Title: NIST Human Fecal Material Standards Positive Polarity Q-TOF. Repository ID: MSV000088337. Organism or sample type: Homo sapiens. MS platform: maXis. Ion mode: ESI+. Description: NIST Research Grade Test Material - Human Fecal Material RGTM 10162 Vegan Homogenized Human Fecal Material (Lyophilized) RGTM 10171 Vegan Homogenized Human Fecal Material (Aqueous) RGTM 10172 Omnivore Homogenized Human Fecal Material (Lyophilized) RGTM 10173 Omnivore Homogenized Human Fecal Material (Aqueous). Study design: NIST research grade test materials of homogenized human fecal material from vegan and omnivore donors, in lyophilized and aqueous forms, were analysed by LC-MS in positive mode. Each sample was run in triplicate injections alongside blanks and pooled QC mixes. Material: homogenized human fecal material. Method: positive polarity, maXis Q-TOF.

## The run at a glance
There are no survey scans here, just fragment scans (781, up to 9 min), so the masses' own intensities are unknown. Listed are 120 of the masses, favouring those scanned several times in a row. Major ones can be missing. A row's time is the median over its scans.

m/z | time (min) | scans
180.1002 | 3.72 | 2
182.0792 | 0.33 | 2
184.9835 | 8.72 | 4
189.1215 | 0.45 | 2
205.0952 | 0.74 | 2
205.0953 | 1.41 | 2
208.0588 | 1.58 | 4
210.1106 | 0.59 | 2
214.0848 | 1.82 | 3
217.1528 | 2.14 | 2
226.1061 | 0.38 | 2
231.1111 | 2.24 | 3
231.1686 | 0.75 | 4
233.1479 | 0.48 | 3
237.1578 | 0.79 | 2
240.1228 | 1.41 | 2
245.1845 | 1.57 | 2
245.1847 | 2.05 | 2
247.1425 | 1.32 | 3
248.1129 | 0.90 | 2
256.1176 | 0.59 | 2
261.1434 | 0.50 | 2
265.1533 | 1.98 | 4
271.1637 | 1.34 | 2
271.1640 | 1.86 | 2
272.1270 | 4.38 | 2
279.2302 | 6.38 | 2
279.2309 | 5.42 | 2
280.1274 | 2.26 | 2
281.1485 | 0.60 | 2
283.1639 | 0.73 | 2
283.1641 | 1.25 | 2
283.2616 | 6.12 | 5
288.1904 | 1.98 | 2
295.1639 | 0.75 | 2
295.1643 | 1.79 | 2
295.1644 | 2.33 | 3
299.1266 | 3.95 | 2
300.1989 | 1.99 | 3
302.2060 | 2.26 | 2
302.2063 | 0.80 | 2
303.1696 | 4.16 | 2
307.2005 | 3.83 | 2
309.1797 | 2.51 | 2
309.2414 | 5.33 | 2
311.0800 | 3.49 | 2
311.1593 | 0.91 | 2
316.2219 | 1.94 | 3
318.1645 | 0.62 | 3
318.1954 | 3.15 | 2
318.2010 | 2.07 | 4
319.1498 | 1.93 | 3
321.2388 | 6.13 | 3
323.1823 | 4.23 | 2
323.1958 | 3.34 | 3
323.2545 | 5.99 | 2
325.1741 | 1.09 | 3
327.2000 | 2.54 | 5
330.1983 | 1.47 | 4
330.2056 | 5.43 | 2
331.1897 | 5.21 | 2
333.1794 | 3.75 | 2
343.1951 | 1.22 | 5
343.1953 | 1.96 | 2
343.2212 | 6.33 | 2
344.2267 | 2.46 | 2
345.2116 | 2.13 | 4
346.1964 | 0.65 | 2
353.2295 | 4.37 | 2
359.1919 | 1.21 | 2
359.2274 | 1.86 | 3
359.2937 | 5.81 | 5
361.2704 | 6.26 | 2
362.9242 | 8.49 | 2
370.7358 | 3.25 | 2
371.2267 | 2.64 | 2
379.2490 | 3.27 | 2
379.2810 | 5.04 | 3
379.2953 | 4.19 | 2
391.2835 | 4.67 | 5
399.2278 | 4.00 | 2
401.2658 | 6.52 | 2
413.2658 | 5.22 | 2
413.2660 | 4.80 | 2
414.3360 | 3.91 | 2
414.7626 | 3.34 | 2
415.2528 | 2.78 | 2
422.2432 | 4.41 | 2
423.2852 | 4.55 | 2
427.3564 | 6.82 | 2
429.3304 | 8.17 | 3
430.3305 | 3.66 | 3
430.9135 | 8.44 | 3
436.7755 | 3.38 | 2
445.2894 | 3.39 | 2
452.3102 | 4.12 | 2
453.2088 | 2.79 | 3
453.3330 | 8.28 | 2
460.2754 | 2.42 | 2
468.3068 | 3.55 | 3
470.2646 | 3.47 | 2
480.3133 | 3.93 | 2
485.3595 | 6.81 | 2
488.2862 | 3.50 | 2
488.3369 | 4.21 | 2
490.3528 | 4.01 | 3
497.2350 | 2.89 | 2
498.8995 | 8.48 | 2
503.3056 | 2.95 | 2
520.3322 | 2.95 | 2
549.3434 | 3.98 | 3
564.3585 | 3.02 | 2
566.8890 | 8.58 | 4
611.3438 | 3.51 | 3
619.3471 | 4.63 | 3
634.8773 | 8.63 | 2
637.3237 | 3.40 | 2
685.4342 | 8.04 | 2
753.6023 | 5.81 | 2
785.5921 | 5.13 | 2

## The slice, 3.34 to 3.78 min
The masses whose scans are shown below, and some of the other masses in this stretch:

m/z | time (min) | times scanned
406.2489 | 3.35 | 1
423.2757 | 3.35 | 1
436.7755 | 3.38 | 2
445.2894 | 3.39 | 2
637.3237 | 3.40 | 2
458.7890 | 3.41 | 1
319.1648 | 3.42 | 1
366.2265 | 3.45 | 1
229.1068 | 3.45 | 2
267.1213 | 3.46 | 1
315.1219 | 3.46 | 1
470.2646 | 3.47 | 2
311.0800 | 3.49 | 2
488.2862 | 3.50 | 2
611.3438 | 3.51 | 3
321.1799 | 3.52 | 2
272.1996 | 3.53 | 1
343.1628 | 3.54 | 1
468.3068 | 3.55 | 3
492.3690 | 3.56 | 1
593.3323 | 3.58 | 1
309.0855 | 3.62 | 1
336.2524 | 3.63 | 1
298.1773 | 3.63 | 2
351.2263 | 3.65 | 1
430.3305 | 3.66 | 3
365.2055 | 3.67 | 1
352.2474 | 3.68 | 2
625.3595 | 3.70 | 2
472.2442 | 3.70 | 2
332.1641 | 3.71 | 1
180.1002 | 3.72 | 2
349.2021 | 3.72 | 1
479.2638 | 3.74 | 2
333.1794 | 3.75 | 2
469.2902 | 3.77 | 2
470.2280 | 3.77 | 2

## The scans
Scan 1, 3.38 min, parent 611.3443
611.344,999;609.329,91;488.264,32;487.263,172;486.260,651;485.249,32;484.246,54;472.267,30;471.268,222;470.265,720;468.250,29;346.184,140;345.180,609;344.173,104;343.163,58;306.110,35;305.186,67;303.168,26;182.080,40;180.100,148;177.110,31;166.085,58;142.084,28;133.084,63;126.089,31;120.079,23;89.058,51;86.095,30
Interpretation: By mass alone: 89.058 C4H9O2+. Candidate ion formulas, none certain: C38H47N2O5+, score 0.15. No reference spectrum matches.

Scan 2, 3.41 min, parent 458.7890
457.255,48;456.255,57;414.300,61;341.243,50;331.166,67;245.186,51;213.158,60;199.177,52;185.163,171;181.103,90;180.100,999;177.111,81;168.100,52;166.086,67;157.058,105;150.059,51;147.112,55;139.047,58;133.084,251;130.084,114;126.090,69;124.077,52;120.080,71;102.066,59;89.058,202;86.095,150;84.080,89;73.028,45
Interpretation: By mass alone: 120.080 C8H10N+, 89.058 C4H9O2+, 86.095 C5H12N+, 84.080 C5H10N+. Possible markers: 89.058 (polyethylene glycol unit). No confident formula. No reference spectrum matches.

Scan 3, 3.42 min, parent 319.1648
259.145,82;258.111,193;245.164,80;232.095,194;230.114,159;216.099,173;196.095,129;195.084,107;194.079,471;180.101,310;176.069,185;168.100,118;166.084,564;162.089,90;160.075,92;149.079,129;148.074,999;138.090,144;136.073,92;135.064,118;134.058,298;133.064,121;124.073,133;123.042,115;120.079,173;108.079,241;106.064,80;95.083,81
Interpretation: Best ion formula, uncertain: C17H23N2O4+.
Annotated peaks: 258.111 = C15H16NO3+; 245.164 = C15H21N2O+; 232.095 = C13H14NO3+; 230.114 = C14H16NO2+; 216.099 = C13H14NO2+; 196.095 = C10H14NO3+; 194.079 = C10H12NO3+; 180.101 = C10H14NO2+; 176.069 = C10H10NO2+; 168.100 = C9H14NO2+; 166.084 = C9H12NO2+; 162.089 = C10H12NO+; 160.075 = C10H10NO+; 148.074 = C9H10NO+; 138.090 = C8H12NO+; 136.073 = C8H10NO+; 134.058 = C8H8NO+; 133.064 = C9H9O+; 124.073 = C7H10NO+; 123.042 = C7H7O2+; 120.079 = C8H10N+; 108.079 = C7H10N+; 106.064 = C7H8N+; 95.083 = C7H11+

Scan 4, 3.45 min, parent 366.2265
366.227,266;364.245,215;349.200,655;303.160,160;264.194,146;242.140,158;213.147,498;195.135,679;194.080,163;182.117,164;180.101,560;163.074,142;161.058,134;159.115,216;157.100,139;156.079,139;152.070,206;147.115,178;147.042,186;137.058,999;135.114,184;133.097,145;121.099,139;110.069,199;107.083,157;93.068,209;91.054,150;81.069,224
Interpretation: Composition C20H32NO5+; not identified further.
Annotated peaks: 366.227 = precursor; 349.200 = C20H29O5+; 264.194 = C16H26NO2+; 213.147 = C12H21O3+; 195.135 = C12H19O2+; 194.080 = C10H12NO3+; 182.117 = C10H16NO2+; 180.101 = C10H14NO2+; 163.074 = C10H11O2+; 161.058 = C10H9O2+; 159.115 = C12H15+; 157.100 = C12H13+; 156.079 = C11H10N+; 152.070 = C8H10NO2+; 147.115 = C11H15+; 147.042 = C9H7O2+; 137.058 = C8H9O2+; 135.114 = C10H15+; 121.099 = C9H13+; 107.083 = C8H11+; 93.068 = C7H9+; 91.054 = C7H7+; 81.069 = C6H9+

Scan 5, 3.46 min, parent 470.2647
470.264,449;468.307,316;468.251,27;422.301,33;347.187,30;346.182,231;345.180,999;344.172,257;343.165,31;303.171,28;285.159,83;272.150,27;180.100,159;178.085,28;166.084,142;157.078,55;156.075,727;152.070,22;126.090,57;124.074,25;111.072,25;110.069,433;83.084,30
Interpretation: Candidate ion formulas, none certain: C26H36N3O5+, score 0.08. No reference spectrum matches.

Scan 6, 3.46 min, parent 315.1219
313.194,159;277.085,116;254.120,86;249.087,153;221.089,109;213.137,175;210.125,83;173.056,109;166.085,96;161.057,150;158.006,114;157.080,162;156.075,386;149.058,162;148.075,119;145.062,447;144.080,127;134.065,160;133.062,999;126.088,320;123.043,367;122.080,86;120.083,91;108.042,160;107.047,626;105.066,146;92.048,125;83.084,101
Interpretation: C18H19O5+; most likely C18H18O5 as [M+H]+. No structure assigned.
Annotated peaks: 249.087 = C17H13O2+; 173.056 = C11H9O2+; 161.057 = C10H9O2+; 149.058 = C9H9O2+; 145.062 = C10H9O+; 133.062 = C9H9O+; 123.043 = C7H7O2+; 107.047 = C7H7O+; 83.084 = C6H11+
Ranked candidates for C18H18O5 [M+H]+: 6-Hydroxyenterolactone, O=C1OCC(Cc2cccc(O)c2)C1Cc1cc(O)ccc1O (0.07); 4'-Hydroxyenterolactone, O=C1OCC(Cc2ccc(O)c(O)c2)C1Cc1cccc(O)c1 (0.04); 5-Hydroxyenterolactone, O=C1OCC(Cc2cccc(O)c2)C1Cc1cc(O)cc(O)c1 (0.04); none of these (0.85)

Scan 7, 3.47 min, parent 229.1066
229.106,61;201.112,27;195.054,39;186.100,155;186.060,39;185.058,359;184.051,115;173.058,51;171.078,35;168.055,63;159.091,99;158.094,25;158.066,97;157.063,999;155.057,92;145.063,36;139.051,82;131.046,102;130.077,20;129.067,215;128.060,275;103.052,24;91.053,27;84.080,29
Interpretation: C12H13N4O+; most likely C12H12N4O as [M+H]+. No structure assigned. A better scan would help confirm this.
Annotated peaks: 229.106 = precursor; 186.100 = C11H12N3+; 159.091 = C10H11N2+; 129.067 = C10H9+

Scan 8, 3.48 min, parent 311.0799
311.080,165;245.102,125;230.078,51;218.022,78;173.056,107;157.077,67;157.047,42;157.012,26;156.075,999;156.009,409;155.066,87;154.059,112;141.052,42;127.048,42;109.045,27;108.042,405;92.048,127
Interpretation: [M+H]+ of C12H14N4O4S, probably Sulfadimethoxine, COc1cc(NS(=O)(=O)c2ccc(N)cc2)nc(OC)n1. Likely class: Benzene and substituted derivatives.
Annotated peaks: 311.080 = precursor; 245.102 = C12H13N4O2+; 218.022 = C6H8N3O4S+ (*S(=O)(=O)Nc1cc(OC)nc(OC)n1); 157.047 = C7H9O4+; 156.075 = C6H10N3O2+ (*Nc1cc(OC)nc(OC)n1); 156.009 = C6H6NO2S+ (*S(=O)(=O)c1ccc(N)cc1); 154.059 = C6H8N3O2+ (*Nc1cc(OC)nc(OC)n1); 141.052 = C7H9O3+; 127.048 = C5H7N2O2+; 108.042 = C6H6NO+; 92.048 = C6H6N+ (*c1ccc(N)cc1)
Ranked candidates for C12H14N4O4S [M+H]+: Sulfadimethoxine, COc1cc(NS(=O)(=O)c2ccc(N)cc2)nc(OC)n1 (0.79); sulphamoprine, COc1cc(OC)nc(NS(=O)(=O)c2ccc(N)cc2)n1 (0.09); Sulfadoxine, COc1ncnc(NS(=O)(=O)c2ccc(N)cc2)c1OC (0.05); none of these (0.07)

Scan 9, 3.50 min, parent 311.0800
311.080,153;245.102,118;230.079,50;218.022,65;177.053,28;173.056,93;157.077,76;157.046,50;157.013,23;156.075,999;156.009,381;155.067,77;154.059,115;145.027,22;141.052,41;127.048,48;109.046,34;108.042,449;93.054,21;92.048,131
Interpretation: [M+H]+ of C12H14N4O4S, probably Sulfadimethoxine, COc1cc(NS(=O)(=O)c2ccc(N)cc2)nc(OC)n1. Likely class: Benzene and substituted derivatives.
Annotated peaks: 311.080 = precursor; 245.102 = C12H13N4O2+; 218.022 = C6H8N3O4S+ (*S(=O)(=O)Nc1cc(OC)nc(OC)n1); 156.075 = C6H10N3O2+ (*Nc1cc(OC)nc(OC)n1); 156.009 = C6H6NO2S+ (*S(=O)(=O)c1ccc(N)cc1); 154.059 = C6H8N3O2+ (*Nc1cc(OC)nc(OC)n1); 127.048 = C5H7N2O2+; 108.042 = C6H6NO+; 92.048 = C6H6N+ (*c1ccc(N)cc1)
Ranked candidates for C12H14N4O4S [M+H]+: Sulfadimethoxine, COc1cc(NS(=O)(=O)c2ccc(N)cc2)nc(OC)n1 (0.78); sulphamoprine, COc1cc(OC)nc(NS(=O)(=O)c2ccc(N)cc2)n1 (0.09); Sulfadoxine, COc1ncnc(NS(=O)(=O)c2ccc(N)cc2)c1OC (0.05); none of these (0.08)

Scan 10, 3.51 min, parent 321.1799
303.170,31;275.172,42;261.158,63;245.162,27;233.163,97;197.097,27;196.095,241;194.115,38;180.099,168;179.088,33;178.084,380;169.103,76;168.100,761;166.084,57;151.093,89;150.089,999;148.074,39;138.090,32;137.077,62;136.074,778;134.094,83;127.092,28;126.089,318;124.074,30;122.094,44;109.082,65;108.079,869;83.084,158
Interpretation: C17H25N2O4+; most likely C17H24N2O4 as [M+H]+. No structure assigned.
Annotated peaks: 275.172 = C16H23N2O2+; 261.158 = C15H21N2O2+; 233.163 = C14H21N2O+; 196.095 = C10H14NO3+; 180.099 = C10H14NO2+; 178.084 = C10H12NO2+; 168.100 = C9H14NO2+; 166.084 = C9H12NO2+; 150.089 = C9H12NO+; 136.074 = C8H10NO+; 134.094 = C9H12N+; 126.089 = C7H12NO+; 122.094 = C8H12N+; 108.079 = C7H10N+; 83.084 = C6H11+

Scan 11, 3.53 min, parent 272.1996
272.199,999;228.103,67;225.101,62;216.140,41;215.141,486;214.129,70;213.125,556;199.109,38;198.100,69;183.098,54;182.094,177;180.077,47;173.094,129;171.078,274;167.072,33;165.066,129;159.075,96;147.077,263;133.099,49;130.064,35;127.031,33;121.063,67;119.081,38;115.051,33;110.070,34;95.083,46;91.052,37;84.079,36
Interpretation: Composition C18H26NO+; not identified further.
Annotated peaks: 272.199 = precursor; 215.141 = C15H19O+; 213.125 = C15H17O+; 199.109 = C14H15O+; 173.094 = C12H13O+; 171.078 = C12H11O+; 147.077 = C10H11O+; 133.099 = C10H13+; 130.064 = C9H8N+; 121.063 = C8H9O+; 95.083 = C7H11+; 91.052 = C7H7+; 84.079 = C5H10N+

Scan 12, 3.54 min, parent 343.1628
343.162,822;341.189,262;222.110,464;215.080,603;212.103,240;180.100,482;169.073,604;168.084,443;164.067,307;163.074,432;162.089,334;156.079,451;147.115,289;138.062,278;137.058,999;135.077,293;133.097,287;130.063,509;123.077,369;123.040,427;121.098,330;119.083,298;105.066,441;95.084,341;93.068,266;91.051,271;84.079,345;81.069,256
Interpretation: Elutes with scan 10, and the two masses fit one molecule, C17H24N2O4, as [M+H]+ there and [M+Na]+ here. That would make the ion C17H24N2NaO4+.
Annotated peaks: 343.162 = precursor; 222.110 = C12H16NO3+; 180.100 = C10H14NO2+; 164.067 = C7H11NNaO2+; 163.074 = C10H11O2+; 162.089 = C10H12NO+; 156.079 = C11H10N+; 147.115 = C11H15+; 137.058 = C8H9O2+; 135.077 = C7H12NaO+; 123.077 = C6H12NaO+; 123.040 = C5H8NaO2+; 93.068 = C7H9+; 84.079 = C5H10N+; 81.069 = C6H9+

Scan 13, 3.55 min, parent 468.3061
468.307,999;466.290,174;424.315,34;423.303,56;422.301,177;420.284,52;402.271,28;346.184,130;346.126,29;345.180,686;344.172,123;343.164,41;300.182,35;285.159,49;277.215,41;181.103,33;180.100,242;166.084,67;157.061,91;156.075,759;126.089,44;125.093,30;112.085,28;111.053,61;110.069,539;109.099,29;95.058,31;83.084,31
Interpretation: Best ion formula, uncertain: C24H42N3O6+. A better scan would help confirm this.
Annotated peaks: 468.307 = precursor; 424.315 = C23H42N3O4+; 422.301 = C23H40N3O4+; 420.284 = C23H38N3O4+; 277.215 = C18H29O2+; 180.100 = C10H14NO2+; 166.084 = C9H12NO2+; 156.075 = C6H10N3O2+; 126.089 = C7H12NO+; 111.053 = C5H7N2O+; 110.069 = C5H8N3+; 95.058 = C5H7N2+; 83.084 = C6H11+

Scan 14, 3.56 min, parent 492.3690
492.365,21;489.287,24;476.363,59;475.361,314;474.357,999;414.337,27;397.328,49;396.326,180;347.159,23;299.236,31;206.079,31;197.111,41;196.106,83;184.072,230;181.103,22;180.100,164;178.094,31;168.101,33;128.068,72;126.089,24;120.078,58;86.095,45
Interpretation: C29H50NO5+; most likely C29H49NO5 as [M+H]+. No structure assigned.
Annotated peaks: 492.365 = precursor; 474.357 = C29H48NO4+; 180.100 = C10H14NO2+; 128.068 = C6H10NO2+; 120.078 = C8H10N+; 86.095 = C5H12N+

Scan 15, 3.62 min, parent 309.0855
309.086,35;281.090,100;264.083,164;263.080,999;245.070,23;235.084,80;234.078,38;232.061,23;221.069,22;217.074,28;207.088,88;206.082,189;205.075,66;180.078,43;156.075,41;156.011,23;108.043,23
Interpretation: [M+H]+ of C17H12N2O4, probably Flazin, O=C(O)c1cc2c([nH]c3ccccc32)c(-c2ccc(CO)o2)n1.
Annotated peaks: 309.086 = precursor; 281.090 = C16H13N2O3+; 263.080 = C16H11N2O2+; 235.084 = C15H11N2O+; 207.088 = C14H11N2+; 205.075 = C14H9N2+; 180.078 = C13H10N+
Ranked candidates for C17H12N2O4 [M+H]+: Flazin, O=C(O)c1cc2c([nH]c3ccccc32)c(-c2ccc(CO)o2)n1 (0.81); none of these (0.19)

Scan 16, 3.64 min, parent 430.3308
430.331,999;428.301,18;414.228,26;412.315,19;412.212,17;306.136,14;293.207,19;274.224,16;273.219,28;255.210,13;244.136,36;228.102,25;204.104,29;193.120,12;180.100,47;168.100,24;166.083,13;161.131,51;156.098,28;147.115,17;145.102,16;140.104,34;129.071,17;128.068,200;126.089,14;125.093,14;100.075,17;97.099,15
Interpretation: Best ion formula, uncertain: C27H44NO3+.
Annotated peaks: 430.331 = precursor; 412.315 = C27H42NO2+; 293.207 = C18H29O3+; 273.219 = C19H29O+; 255.210 = C19H27+; 228.102 = C14H14NO2+; 193.120 = C12H17O2+; 180.100 = C10H14NO2+; 168.100 = C9H14NO2+; 166.083 = C9H12NO2+; 161.131 = C12H17+; 147.115 = C11H15+; 140.104 = C8H14NO+; 128.068 = C6H10NO2+; 126.089 = C7H12NO+; 125.093 = C8H13O+; 100.075 = C5H10NO+; 97.099 = C7H13+

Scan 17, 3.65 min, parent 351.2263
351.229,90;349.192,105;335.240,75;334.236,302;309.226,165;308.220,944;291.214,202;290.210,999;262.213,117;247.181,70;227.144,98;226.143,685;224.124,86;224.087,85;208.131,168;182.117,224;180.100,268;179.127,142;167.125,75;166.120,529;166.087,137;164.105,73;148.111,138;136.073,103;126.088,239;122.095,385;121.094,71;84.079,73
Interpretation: Mass differences fit HNCO to 308.220. By mass alone: 148.111 C10H14N+, 121.094 C4H13N2O2+, 84.079 C5H10N+. Candidate ion formulas, none certain: C19H31N2O4+, score 0.48. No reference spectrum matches.

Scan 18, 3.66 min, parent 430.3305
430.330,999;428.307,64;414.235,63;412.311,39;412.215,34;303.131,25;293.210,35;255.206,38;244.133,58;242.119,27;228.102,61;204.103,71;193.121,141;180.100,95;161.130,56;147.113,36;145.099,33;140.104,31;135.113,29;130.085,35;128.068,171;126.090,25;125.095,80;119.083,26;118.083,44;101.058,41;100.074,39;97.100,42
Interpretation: Best ion formula, uncertain: C27H44NO3+.
Annotated peaks: 430.330 = precursor; 293.210 = C18H29O3+; 255.206 = C19H27+; 244.133 = C15H18NO2+; 193.121 = C12H17O2+; 180.100 = C10H14NO2+; 161.130 = C12H17+; 145.099 = C11H13+; 140.104 = C8H14NO+; 130.085 = C6H12NO2+; 128.068 = C6H10NO2+; 126.090 = C7H12NO+; 125.095 = C8H13O+; 119.083 = C9H11+; 101.058 = C5H9O2+; 100.074 = C5H10NO+; 97.100 = C7H13+

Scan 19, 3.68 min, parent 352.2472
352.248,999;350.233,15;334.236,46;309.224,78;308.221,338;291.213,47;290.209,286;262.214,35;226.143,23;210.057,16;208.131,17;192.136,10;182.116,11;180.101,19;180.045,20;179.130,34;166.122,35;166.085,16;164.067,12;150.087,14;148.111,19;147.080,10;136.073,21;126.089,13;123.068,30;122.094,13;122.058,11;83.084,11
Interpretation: Composition C20H34NO4+; not identified further.
Annotated peaks: 352.248 = precursor; 334.236 = C20H32NO3+; 308.221 = C18H30NO3+; 290.209 = C18H28NO2+; 262.214 = C17H28NO+; 226.143 = C12H20NO3+; 208.131 = C12H18NO2+; 180.101 = C10H14NO2+; 166.122 = C10H16NO+; 166.085 = C9H12NO2+; 148.111 = C10H14N+; 136.073 = C8H10NO+

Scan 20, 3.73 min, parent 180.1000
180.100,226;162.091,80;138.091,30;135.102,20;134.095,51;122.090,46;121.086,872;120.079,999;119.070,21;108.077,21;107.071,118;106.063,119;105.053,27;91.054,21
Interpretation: C10H14NO2+; most likely C10H13NO2 as [M+H]+. No structure assigned. Likely class: Pyridines and derivatives.
Annotated peaks: 180.100 = precursor; 162.091 = C10H12NO+; 134.095 = C9H12N+; 120.079 = C8H10N+; 106.063 = C7H8N+

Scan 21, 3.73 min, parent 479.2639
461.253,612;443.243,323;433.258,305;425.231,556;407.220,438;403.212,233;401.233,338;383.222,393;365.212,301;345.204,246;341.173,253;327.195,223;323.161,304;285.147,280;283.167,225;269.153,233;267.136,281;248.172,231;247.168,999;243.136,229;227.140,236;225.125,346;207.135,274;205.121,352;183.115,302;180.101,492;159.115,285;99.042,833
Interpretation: C26H39O8+; most likely C26H38O8 as [M+H]+. No structure assigned.
Annotated peaks: 461.253 = C26H37O7+; 433.258 = C25H37O6+; 425.231 = C26H33O5+; 407.220 = C26H31O4+; 365.212 = C17H33O8+; 345.204 = C21H29O4+; 285.147 = C18H21O3+; 283.167 = C19H23O2+; 269.153 = C18H21O2+; 247.168 = C16H23O2+; 243.136 = C16H19O2+; 227.140 = C16H19O+; 225.125 = C16H17O+; 207.135 = C13H19O2+; 205.121 = C13H17O2+; 183.115 = C14H15+; 159.115 = C12H15+; 99.042 = C5H7O2+
Ranked candidates for C26H38O8 [M+H]+: C=C1CC2C(C)(CCC(=O)O)C(C(C)(C)O)CCC2(C)C2C(=O)OC(C)(C(=O)OC)C(=O)C12C (0.19); C=C1CC2C(C)(CCC(=O)O)C(C(C)(C)O)CCC2(C)C2(C(=O)OC)C(=O)C(C)(O)C(=O)C12C (0.04); none of these (0.77)

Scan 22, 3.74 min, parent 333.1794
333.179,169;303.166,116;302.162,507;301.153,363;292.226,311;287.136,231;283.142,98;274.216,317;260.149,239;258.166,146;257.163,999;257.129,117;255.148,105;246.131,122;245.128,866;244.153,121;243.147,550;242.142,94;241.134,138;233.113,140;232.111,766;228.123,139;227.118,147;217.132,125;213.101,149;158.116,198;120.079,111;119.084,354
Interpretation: C18H25N2O4+; most likely C18H24N2O4 as [M+H]+. No structure assigned. A better scan would help confirm this.
Annotated peaks: 333.179 = precursor; 301.153 = C17H21N2O3+; 287.136 = C16H19N2O3+; 283.142 = C17H19N2O2+; 257.163 = C16H21N2O+; 255.148 = C16H19N2O+; 245.128 = C14H17N2O2+; 243.147 = C15H19N2O+; 232.111 = C17H14N+; 227.118 = C14H15N2O+; 217.132 = C13H17N2O+; 213.101 = C13H13N2O+; 158.116 = C8H16NO2+; 120.079 = C8H10N+; 119.084 = C9H11+

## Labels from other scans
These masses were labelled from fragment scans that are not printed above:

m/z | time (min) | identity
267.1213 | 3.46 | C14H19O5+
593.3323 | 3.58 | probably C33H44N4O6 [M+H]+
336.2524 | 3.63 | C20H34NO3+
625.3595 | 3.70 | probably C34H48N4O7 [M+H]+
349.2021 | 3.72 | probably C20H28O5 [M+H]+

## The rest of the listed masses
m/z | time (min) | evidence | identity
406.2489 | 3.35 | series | likely an ethoxylated polymer, one of a series 44.026 Da apart in neutral mass
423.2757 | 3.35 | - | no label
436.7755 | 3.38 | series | likely an ethoxylated polymer, one of a series 44.026 Da apart in neutral mass
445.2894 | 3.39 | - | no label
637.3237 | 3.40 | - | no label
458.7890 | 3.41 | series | likely an ethoxylated polymer, one of a series 44.026 Da apart in neutral mass
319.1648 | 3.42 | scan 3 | tentatively C17H23N2O4+
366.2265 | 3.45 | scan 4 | C20H32NO5+
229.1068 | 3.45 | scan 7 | probably C12H12N4O [M+H]+
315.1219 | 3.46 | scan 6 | probably C18H18O5 [M+H]+
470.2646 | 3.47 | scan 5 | no label
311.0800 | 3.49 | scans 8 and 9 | likely Sulfadimethoxine, C12H14N4O4S [M+H]+, often an added standard
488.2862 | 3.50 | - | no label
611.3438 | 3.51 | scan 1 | no label
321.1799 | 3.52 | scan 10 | probably C17H24N2O4 [M+H]+
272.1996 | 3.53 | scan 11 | C18H26NO+
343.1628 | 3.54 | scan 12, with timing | probably [M+Na]+ of the molecule that gives 321.1799 (C17H24N2O4)
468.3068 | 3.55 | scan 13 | tentatively C24H42N3O6+
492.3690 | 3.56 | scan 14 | probably C29H49NO5 [M+H]+
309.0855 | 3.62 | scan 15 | likely Flazin, C17H12N2O4 [M+H]+
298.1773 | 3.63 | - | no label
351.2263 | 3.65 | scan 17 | no label
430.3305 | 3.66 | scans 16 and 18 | tentatively C27H44NO3+
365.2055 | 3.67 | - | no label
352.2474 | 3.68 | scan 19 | C20H34NO4+
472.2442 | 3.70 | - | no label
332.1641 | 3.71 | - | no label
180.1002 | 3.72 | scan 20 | probably C10H13NO2 [M+H]+
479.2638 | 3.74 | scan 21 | probably C26H38O8 [M+H]+
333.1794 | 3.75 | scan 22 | probably C18H24N2O4 [M+H]+
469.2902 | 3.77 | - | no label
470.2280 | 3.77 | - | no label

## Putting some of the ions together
- At 3.52 min, 2 masses probably come from one molecule, C17H24N2O4: 321.1799 [M+H]+ and 343.1628 [M+Na]+.